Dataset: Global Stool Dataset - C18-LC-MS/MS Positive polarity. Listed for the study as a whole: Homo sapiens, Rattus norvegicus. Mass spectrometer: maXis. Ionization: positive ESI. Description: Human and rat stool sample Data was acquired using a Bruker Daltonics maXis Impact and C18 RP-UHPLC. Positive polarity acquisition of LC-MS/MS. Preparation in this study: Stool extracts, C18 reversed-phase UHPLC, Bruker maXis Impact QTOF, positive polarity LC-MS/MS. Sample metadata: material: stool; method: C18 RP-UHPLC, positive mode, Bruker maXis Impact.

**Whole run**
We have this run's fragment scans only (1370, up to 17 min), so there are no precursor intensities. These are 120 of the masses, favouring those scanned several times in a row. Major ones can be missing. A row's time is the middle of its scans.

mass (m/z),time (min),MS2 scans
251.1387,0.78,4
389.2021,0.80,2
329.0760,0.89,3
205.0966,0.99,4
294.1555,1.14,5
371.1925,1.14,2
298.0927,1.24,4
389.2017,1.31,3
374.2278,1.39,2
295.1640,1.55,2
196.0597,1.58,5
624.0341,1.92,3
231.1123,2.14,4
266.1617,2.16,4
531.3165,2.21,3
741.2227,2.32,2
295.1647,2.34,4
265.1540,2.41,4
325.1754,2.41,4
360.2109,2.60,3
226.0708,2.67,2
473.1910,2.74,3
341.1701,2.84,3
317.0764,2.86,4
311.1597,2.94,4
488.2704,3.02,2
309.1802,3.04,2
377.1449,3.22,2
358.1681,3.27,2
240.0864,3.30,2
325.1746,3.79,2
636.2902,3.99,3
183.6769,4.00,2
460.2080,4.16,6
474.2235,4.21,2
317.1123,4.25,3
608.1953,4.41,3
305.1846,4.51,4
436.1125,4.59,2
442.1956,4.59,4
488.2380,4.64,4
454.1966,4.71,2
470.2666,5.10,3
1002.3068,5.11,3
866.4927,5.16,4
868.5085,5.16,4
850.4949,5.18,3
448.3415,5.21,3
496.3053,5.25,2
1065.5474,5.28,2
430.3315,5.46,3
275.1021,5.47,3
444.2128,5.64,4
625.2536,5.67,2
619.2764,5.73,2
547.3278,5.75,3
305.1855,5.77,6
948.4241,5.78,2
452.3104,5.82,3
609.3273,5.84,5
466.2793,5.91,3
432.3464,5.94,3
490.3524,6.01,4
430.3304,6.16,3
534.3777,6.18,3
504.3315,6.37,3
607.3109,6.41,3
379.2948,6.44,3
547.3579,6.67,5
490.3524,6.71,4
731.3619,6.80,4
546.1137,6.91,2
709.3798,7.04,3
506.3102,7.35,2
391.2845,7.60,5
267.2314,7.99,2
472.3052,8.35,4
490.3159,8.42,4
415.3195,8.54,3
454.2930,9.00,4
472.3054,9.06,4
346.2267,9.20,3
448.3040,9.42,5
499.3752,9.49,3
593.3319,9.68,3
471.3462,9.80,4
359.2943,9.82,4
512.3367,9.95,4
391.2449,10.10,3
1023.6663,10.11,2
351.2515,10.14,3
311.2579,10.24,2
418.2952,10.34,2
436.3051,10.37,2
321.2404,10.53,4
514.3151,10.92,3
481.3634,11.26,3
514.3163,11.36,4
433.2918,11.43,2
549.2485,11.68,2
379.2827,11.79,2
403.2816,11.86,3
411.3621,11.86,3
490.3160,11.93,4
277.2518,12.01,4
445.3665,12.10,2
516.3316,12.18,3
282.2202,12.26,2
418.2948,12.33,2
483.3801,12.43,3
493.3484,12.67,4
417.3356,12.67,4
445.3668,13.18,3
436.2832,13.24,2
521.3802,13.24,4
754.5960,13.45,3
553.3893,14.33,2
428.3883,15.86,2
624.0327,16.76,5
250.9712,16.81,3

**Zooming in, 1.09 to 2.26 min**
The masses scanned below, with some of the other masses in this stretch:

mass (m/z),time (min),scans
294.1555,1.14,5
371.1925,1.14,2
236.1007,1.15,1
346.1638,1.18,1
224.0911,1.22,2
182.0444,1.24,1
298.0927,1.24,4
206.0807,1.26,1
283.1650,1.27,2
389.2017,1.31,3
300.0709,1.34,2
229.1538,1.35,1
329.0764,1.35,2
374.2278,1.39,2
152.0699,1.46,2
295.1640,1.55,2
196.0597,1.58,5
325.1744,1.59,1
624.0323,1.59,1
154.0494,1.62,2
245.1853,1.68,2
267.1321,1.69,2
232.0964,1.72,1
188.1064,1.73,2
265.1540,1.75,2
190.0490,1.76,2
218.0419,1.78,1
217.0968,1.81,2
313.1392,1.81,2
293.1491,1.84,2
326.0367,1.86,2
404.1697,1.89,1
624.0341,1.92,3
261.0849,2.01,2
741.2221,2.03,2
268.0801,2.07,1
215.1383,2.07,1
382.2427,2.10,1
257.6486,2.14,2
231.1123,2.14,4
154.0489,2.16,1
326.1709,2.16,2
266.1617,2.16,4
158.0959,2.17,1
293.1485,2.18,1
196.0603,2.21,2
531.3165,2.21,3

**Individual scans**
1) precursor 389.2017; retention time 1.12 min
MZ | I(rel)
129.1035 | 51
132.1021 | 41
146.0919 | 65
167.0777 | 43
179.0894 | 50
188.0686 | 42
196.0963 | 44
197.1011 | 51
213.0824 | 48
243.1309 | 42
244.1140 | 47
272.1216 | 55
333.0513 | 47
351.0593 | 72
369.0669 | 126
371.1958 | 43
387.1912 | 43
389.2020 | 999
C16H29N4O7+; most likely C16H28N4O7 as [M+H]+. No structure assigned. This scan alone may not settle the call. Confidence 0.78.
Fragment ions:
  389.2020 precursor
  244.1140 C6H18N3O7+ loss of C10H11N
  213.0824 C4H13N4O6+ loss of C12H16O
  197.1011 C7H17O6+ loss of C9H12N4O
  196.0963 C10H14NO3+ loss of C6H15N3O4
  188.0686 C9H8N4O+•
  146.0919 C5H12N3O2+
  132.1021 C6H14NO2+

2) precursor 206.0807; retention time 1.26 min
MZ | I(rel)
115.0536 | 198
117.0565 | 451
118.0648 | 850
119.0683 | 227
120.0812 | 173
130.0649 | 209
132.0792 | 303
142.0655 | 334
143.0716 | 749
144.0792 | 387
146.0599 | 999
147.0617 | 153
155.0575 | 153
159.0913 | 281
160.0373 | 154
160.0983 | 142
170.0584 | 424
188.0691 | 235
C11H12NO3+; most likely C11H11NO3 as [M+H]+. No structure assigned. This scan alone may not settle the call. Confidence 0.80.
Fragment ions:
  188.0691 C11H10NO2+ loss of H2O
  155.0575 C7H9NO3+•
  146.0599 C9H8NO+ loss of C2H4O2
  143.0716 C10H9N+•
  142.0655 C10H8N+ loss of CH2O2 + H2O
  130.0649 C9H8N+ loss of C2H4O3
  120.0812 C8H10N+ loss of C3H2O3
  118.0648 C8H8N+ loss of C3H4O3
  117.0565 C8H7N+•
  115.0536 C9H7+ loss of C2H5NO3
Ranked candidates for C11H11NO3 [M+H]+:
  Indolelactic acid, O=C(O)C(O)Cc1c[nH]c2ccccc12: 0.18
  none of these: 0.82

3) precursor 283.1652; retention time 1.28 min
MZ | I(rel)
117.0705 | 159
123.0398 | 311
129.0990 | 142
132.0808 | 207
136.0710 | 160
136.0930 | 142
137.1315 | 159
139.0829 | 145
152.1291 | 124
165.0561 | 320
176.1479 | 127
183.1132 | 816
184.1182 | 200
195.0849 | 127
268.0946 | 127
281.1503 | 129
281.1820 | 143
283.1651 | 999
Small ions: 137.1315 C10H17+, 132.0808 C9H10N+. Tentative formulas, best first: C14H23N2O4+ 0.11. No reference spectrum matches.

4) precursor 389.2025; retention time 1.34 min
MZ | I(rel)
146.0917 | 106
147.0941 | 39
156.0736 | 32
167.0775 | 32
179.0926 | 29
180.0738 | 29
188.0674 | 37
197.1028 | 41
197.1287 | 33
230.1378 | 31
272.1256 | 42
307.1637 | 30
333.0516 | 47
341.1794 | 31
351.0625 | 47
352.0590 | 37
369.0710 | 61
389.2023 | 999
Small ions: 146.0917 C5H12N3O2+. Formula: undetermined. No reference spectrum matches.

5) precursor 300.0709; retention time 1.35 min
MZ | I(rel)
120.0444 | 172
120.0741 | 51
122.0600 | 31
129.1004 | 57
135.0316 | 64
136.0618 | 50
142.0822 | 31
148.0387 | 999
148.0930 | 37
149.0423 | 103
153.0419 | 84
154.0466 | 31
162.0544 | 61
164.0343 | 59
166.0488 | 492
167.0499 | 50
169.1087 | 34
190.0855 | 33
C12H14NO8+; most likely C12H13NO8 as [M+H]+. No structure assigned. Confidence 0.90.
Fragment ions:
  166.0488 C8H8NO3+ loss of C4H6O5
  164.0343 C8H6NO3+ loss of C4H8O5
  162.0544 C9H8NO2+ loss of C3H6O6
  148.0387 C8H6NO2+ loss of C4H8O6
  120.0444 C7H6NO+ loss of C5H8O7

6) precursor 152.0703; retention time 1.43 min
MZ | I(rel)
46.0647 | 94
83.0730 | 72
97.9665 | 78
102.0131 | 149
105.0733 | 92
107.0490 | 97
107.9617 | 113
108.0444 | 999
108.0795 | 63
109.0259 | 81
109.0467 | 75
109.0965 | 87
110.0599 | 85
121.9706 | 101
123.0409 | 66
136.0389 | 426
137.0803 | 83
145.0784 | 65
C8H10NO2+; most likely C8H9NO2 as [M+H]+. No structure assigned. Confidence 0.83.
Fragment ions:
  136.0389 C7H6NO2+ loss of CH4
  110.0599 C6H8NO+ loss of C2H2O
  108.0795 C7H10N+ loss of CO2
  108.0444 C6H6NO+ loss of C2H4O
  107.0490 C7H7O+ loss of CH3NO

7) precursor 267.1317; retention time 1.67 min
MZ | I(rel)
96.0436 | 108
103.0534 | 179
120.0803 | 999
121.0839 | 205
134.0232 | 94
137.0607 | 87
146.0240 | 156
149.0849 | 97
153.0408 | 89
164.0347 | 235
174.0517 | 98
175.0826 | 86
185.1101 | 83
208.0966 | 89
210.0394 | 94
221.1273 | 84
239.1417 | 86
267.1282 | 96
Tentative composition C13H19N2O4+. This scan alone may not settle the call. Confidence 0.51.
Fragment ions:
  221.1273 C12H17N2O2+ loss of CH2O2
  208.0966 C11H14NO3+ loss of C2H5NO
  134.0232 C7H4NO2+ loss of C6H15NO2
  120.0803 C8H10N+ loss of C5H9NO4
  103.0534 C8H7+ loss of C5H12N2O4
  96.0436 C5H6NO+ loss of C8H13NO3

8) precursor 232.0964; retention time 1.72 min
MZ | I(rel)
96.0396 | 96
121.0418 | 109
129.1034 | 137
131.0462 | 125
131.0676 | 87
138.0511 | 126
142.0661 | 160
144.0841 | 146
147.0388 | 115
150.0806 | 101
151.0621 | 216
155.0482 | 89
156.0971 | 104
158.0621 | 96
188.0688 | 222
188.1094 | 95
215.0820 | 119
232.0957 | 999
Tentative composition C13H14NO3+. This scan alone may not settle the call.

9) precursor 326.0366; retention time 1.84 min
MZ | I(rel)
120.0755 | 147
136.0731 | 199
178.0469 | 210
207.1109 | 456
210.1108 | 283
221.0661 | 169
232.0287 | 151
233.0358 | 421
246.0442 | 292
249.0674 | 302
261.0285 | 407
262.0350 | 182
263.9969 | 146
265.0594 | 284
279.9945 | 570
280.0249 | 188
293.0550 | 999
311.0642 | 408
Tentative composition C11H12N5O3S2+.

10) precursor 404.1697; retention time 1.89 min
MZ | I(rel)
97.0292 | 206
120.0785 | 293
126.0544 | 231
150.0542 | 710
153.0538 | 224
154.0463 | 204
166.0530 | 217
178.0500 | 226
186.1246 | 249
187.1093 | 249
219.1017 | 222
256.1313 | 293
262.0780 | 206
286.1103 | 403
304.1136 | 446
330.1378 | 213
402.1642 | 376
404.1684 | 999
Formula: undetermined. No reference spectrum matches.

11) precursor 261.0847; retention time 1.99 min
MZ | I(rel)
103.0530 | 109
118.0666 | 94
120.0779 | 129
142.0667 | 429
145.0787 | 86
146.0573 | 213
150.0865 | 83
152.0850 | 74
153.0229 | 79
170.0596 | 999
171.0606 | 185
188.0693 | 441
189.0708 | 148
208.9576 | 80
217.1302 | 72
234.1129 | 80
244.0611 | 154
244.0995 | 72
Small ions: 103.0530 C8H7+. Formula: undetermined. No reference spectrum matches.

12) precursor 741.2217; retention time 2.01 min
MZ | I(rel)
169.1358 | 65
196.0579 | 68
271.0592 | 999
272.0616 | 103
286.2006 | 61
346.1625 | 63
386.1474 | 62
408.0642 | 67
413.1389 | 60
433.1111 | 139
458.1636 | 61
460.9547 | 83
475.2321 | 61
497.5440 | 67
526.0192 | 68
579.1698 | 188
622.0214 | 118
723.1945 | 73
C33H41O19+; most likely C33H40O19 as [M+H]+. No structure assigned. Confidence 0.79.
Fragment ions:
  579.1698 C27H31O14+ loss of C6H10O5
  475.2321 C26H35O8+
  433.1111 C21H21O10+
  271.0592 C15H11O5+

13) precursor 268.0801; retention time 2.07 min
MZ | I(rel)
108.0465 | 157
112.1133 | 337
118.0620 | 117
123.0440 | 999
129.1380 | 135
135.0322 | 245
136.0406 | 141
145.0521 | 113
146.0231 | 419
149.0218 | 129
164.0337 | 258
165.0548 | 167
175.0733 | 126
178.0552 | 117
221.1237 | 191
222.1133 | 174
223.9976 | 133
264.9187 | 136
Tentative composition C12H14NO6+.

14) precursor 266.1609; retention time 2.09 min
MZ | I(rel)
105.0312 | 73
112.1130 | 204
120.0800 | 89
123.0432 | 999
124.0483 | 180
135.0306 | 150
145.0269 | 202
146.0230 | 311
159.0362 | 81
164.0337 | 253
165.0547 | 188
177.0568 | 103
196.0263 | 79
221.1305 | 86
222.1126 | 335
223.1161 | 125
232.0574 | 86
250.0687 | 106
Small ions: 120.0800 C8H10N+. Formula: undetermined. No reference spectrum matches.

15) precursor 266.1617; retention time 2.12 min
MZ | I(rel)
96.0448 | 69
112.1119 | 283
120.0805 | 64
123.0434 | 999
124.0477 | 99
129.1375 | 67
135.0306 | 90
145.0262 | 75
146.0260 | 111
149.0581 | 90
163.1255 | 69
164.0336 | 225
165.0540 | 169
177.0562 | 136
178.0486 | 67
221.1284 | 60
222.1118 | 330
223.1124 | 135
Small ions: 129.1375 C7H17N2+, 120.0805 C8H10N+, 112.1119 C7H14N+. Formula: undetermined. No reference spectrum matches.

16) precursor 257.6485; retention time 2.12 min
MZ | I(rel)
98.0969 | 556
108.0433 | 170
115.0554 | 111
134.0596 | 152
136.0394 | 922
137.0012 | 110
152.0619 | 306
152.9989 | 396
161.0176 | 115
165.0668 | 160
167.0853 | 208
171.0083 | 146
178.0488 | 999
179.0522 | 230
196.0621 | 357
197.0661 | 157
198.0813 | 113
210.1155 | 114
Formula: undetermined. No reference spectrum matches.

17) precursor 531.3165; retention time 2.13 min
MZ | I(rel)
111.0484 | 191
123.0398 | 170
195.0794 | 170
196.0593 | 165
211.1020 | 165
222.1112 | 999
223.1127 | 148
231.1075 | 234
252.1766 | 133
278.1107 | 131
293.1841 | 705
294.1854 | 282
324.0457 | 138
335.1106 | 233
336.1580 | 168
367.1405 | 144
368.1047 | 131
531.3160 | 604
Tentatively Kukoamine A, O=C(CCc1ccc(O)c(O)c1)NCCCNCCCCNCCCNC(=O)CCc1ccc(O)c(O)c1 (C28H42N4O6, [M+H]+). Confidence 0.56.
Fragment ions:
  531.3160 precursor
  335.1106 C15H17N3O6+•
  293.1841 C16H25N2O3+
  231.1075 C8H15N4O4+
  222.1112 C12H16NO3+
  211.1020 C5H15N4O5+
  196.0593 C9H10NO4+
  195.0794 C14H11O+
  123.0398 C2H7N2O4+
Ranked candidates for C28H42N4O6 [M+H]+:
  Kukoamine A, O=C(CCc1ccc(O)c(O)c1)NCCCNCCCCNCCCNC(=O)CCc1ccc(O)c(O)c1: 0.56
  Kukoamine B, NCCCN(CCCCNCCCNC(=O)CCc1ccc(O)c(O)c1)C(=O)CCc1ccc(O)c(O)c1: 0.08
  Kukoamine C, NCCCN(CCCCN(CCCN)C(=O)CCc1ccc(O)c(O)c1)C(=O)CCc1ccc(O)c(O)c1: 0.08
  1,14-Sperminedihomovanillamide, COc1cc(CC(=O)NCCCNCCCCNCCCNC(=O)Cc2ccc(O)c(OC)c2)ccc1O: 0.07
  none of these: 0.21

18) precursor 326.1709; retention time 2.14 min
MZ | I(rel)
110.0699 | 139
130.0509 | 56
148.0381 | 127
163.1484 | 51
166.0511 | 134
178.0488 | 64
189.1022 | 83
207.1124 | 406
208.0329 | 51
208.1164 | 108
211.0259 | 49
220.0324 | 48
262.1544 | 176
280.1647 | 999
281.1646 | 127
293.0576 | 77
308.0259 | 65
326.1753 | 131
Mass differences fit CH2O2 to 280.1647, CH2O2 + H2O to 262.1544. Tentative formulas, best first: C15H24N3O5+ 0.76. If right, neutral C15H23N3O5, [M+H]+. If C15H24N3O5+: fragments: 280.1647 C14H22N3O3+, 262.1544 C14H20N3O2+, 207.1124 C11H15N2O2+, 189.1022 C11H13N2O+, 178.0488 C9H8NO3+, 163.1484 C12H19+, 148.0381 C8H6NO2+, 110.0699 C5H8N3+. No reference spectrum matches.

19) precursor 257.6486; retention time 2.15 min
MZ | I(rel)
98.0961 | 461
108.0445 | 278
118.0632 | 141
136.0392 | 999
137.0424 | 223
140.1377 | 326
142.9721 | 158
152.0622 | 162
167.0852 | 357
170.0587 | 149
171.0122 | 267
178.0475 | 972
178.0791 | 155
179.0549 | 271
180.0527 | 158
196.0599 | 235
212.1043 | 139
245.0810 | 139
Formula: undetermined. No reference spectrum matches.

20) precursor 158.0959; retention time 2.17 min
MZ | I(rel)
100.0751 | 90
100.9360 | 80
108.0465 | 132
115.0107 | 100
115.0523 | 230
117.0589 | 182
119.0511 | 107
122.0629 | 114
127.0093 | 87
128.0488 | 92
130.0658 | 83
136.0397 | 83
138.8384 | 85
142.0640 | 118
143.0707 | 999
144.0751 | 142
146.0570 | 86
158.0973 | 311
The ion is C11H12N+. Possibly formed in the source. Much of the strong signal is not assigned to this ion.

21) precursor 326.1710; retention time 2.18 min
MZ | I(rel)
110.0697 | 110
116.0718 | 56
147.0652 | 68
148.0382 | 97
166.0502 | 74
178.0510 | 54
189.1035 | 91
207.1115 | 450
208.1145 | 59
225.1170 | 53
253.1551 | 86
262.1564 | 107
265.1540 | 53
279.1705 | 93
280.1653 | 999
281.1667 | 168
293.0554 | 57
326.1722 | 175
Mass differences fit CH2O2 to 280.1653. Tentative formulas, best first: C15H24N3O5+ 0.70. If right, neutral C15H23N3O5, [M+H]+. If C15H24N3O5+: fragment formulas: 280.1653 C14H22N3O3+, 265.1540 C14H21N2O3+, 253.1551 C13H21N2O3+, 207.1115 C11H15N2O2+, 166.0502 C8H8NO3+, 148.0382 C8H6NO2+, 147.0652 C6H11O4+. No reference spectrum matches.

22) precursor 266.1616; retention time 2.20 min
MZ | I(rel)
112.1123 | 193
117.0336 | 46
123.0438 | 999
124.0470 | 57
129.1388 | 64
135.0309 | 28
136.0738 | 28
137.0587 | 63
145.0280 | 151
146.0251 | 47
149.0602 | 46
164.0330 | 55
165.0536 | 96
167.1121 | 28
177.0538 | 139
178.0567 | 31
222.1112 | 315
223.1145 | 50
Small ions: 129.1388 C7H17N2+, 112.1123 C7H14N+. Formula: undetermined. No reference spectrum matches.

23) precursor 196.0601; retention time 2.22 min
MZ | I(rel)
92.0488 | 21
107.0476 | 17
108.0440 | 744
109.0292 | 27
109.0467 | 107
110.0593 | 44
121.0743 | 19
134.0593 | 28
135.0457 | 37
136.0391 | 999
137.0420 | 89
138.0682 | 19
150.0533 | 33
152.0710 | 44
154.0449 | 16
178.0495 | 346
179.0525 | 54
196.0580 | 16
Likely N-Acetyl Mesalazine, CC(=O)Nc1ccc(O)c(C(=O)O)c1 (C9H9NO4, [M+H]+). Confidence 0.85. Likely class: Benzene and substituted derivatives.
Fragment ions:
  196.0580 precursor
  178.0495 C9H8NO3+ loss of H2O
  152.0710 C8H10NO2+ loss of CO2
  136.0391 C7H6NO2+ loss of C2H4O2
  110.0593 C6H8NO+ loss of C3H2O3
  108.0440 C6H6NO+ loss of C3H4O3
Ranked candidates for C9H9NO4 [M+H]+:
  N-Acetyl Mesalazine, CC(=O)Nc1ccc(O)c(C(=O)O)c1: 0.85
  none of these: 0.15

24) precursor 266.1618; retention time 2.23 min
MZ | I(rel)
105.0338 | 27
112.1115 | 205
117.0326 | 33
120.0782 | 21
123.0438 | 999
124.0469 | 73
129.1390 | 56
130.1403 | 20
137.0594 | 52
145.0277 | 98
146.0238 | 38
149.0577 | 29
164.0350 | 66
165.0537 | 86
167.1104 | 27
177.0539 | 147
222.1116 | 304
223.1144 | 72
Small ions: 129.1390 C7H17N2+, 112.1115 C7H14N+. Formula: undetermined. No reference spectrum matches.

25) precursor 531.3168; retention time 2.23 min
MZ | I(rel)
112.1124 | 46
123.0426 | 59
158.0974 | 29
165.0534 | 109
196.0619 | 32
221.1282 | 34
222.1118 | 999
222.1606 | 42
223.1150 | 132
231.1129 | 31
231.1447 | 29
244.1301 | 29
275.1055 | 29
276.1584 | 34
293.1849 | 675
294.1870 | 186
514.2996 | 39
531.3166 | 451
[M+H]+ of C28H42N4O6; probably Kukoamine A, O=C(CCc1ccc(O)c(O)c1)NCCCNCCCCNCCCNC(=O)CCc1ccc(O)c(O)c1 or a near isomer. This scan alone may not settle the call. Confidence 0.87.
Fragment ions:
  531.3166 precursor
  293.1849 C16H25N2O3+
  222.1118 C12H16NO3+
  165.0534 C9H9O3+
  112.1124 C7H14N+
Ranked candidates for C28H42N4O6 [M+H]+:
  Kukoamine A, O=C(CCc1ccc(O)c(O)c1)NCCCNCCCCNCCCNC(=O)CCc1ccc(O)c(O)c1: 0.41
  Kukoamine B, NCCCN(CCCCNCCCNC(=O)CCc1ccc(O)c(O)c1)C(=O)CCc1ccc(O)c(O)c1: 0.37
  Kukoamine C, NCCCN(CCCCN(CCCN)C(=O)CCc1ccc(O)c(O)c1)C(=O)CCc1ccc(O)c(O)c1: 0.05
  Kukoamine D, NCCCNCCCCN(CCCNC(=O)CCc1ccc(O)c(O)c1)C(=O)CCc1ccc(O)c(O)c1: 0.03
  none of these: 0.14

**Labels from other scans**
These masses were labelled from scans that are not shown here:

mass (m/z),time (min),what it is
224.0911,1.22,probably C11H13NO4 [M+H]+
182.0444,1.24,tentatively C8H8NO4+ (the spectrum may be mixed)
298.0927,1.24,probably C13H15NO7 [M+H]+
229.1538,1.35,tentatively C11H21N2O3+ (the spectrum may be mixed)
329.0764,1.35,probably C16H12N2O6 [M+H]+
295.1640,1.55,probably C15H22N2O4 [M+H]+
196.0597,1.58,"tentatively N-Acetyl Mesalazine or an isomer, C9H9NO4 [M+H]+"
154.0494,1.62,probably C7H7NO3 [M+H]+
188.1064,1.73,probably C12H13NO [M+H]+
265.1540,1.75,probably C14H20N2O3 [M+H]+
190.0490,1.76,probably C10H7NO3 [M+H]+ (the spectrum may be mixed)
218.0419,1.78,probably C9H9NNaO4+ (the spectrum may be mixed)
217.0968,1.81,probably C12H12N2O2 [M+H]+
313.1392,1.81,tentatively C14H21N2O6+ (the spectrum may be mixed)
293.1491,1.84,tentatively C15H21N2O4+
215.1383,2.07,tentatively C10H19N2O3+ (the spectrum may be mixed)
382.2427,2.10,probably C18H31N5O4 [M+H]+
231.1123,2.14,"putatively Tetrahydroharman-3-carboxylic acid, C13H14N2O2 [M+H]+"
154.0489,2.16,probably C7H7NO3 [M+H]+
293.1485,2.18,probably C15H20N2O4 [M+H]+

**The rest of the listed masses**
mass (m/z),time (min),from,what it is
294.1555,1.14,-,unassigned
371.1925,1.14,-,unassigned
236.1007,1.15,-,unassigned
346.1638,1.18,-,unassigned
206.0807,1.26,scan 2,probably C11H11NO3 [M+H]+
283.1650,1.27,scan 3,unassigned
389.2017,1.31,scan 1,probably C16H28N4O7 [M+H]+
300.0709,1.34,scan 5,probably C12H13NO8 [M+H]+
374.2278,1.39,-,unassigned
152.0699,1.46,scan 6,probably C8H9NO2 [M+H]+
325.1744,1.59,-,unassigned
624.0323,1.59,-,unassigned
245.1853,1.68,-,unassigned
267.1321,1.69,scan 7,tentatively C13H19N2O4+
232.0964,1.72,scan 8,tentatively C13H14NO3+
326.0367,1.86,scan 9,tentatively C11H12N5O3S2+
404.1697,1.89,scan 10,unassigned
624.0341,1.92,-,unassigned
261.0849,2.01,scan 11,unassigned
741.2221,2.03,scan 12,probably C33H40O19 [M+H]+
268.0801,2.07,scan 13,tentatively C12H14NO6+
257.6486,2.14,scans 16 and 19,unassigned
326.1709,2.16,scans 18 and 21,unassigned
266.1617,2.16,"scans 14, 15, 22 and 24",unassigned
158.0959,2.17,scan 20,probably C11H12N+ (the spectrum may be mixed)
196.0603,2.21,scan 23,"likely N-Acetyl Mesalazine, C9H9NO4 [M+H]+"
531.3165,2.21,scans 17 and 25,"likely Kukoamine A or an isomer, C28H42N4O6 [M+H]+"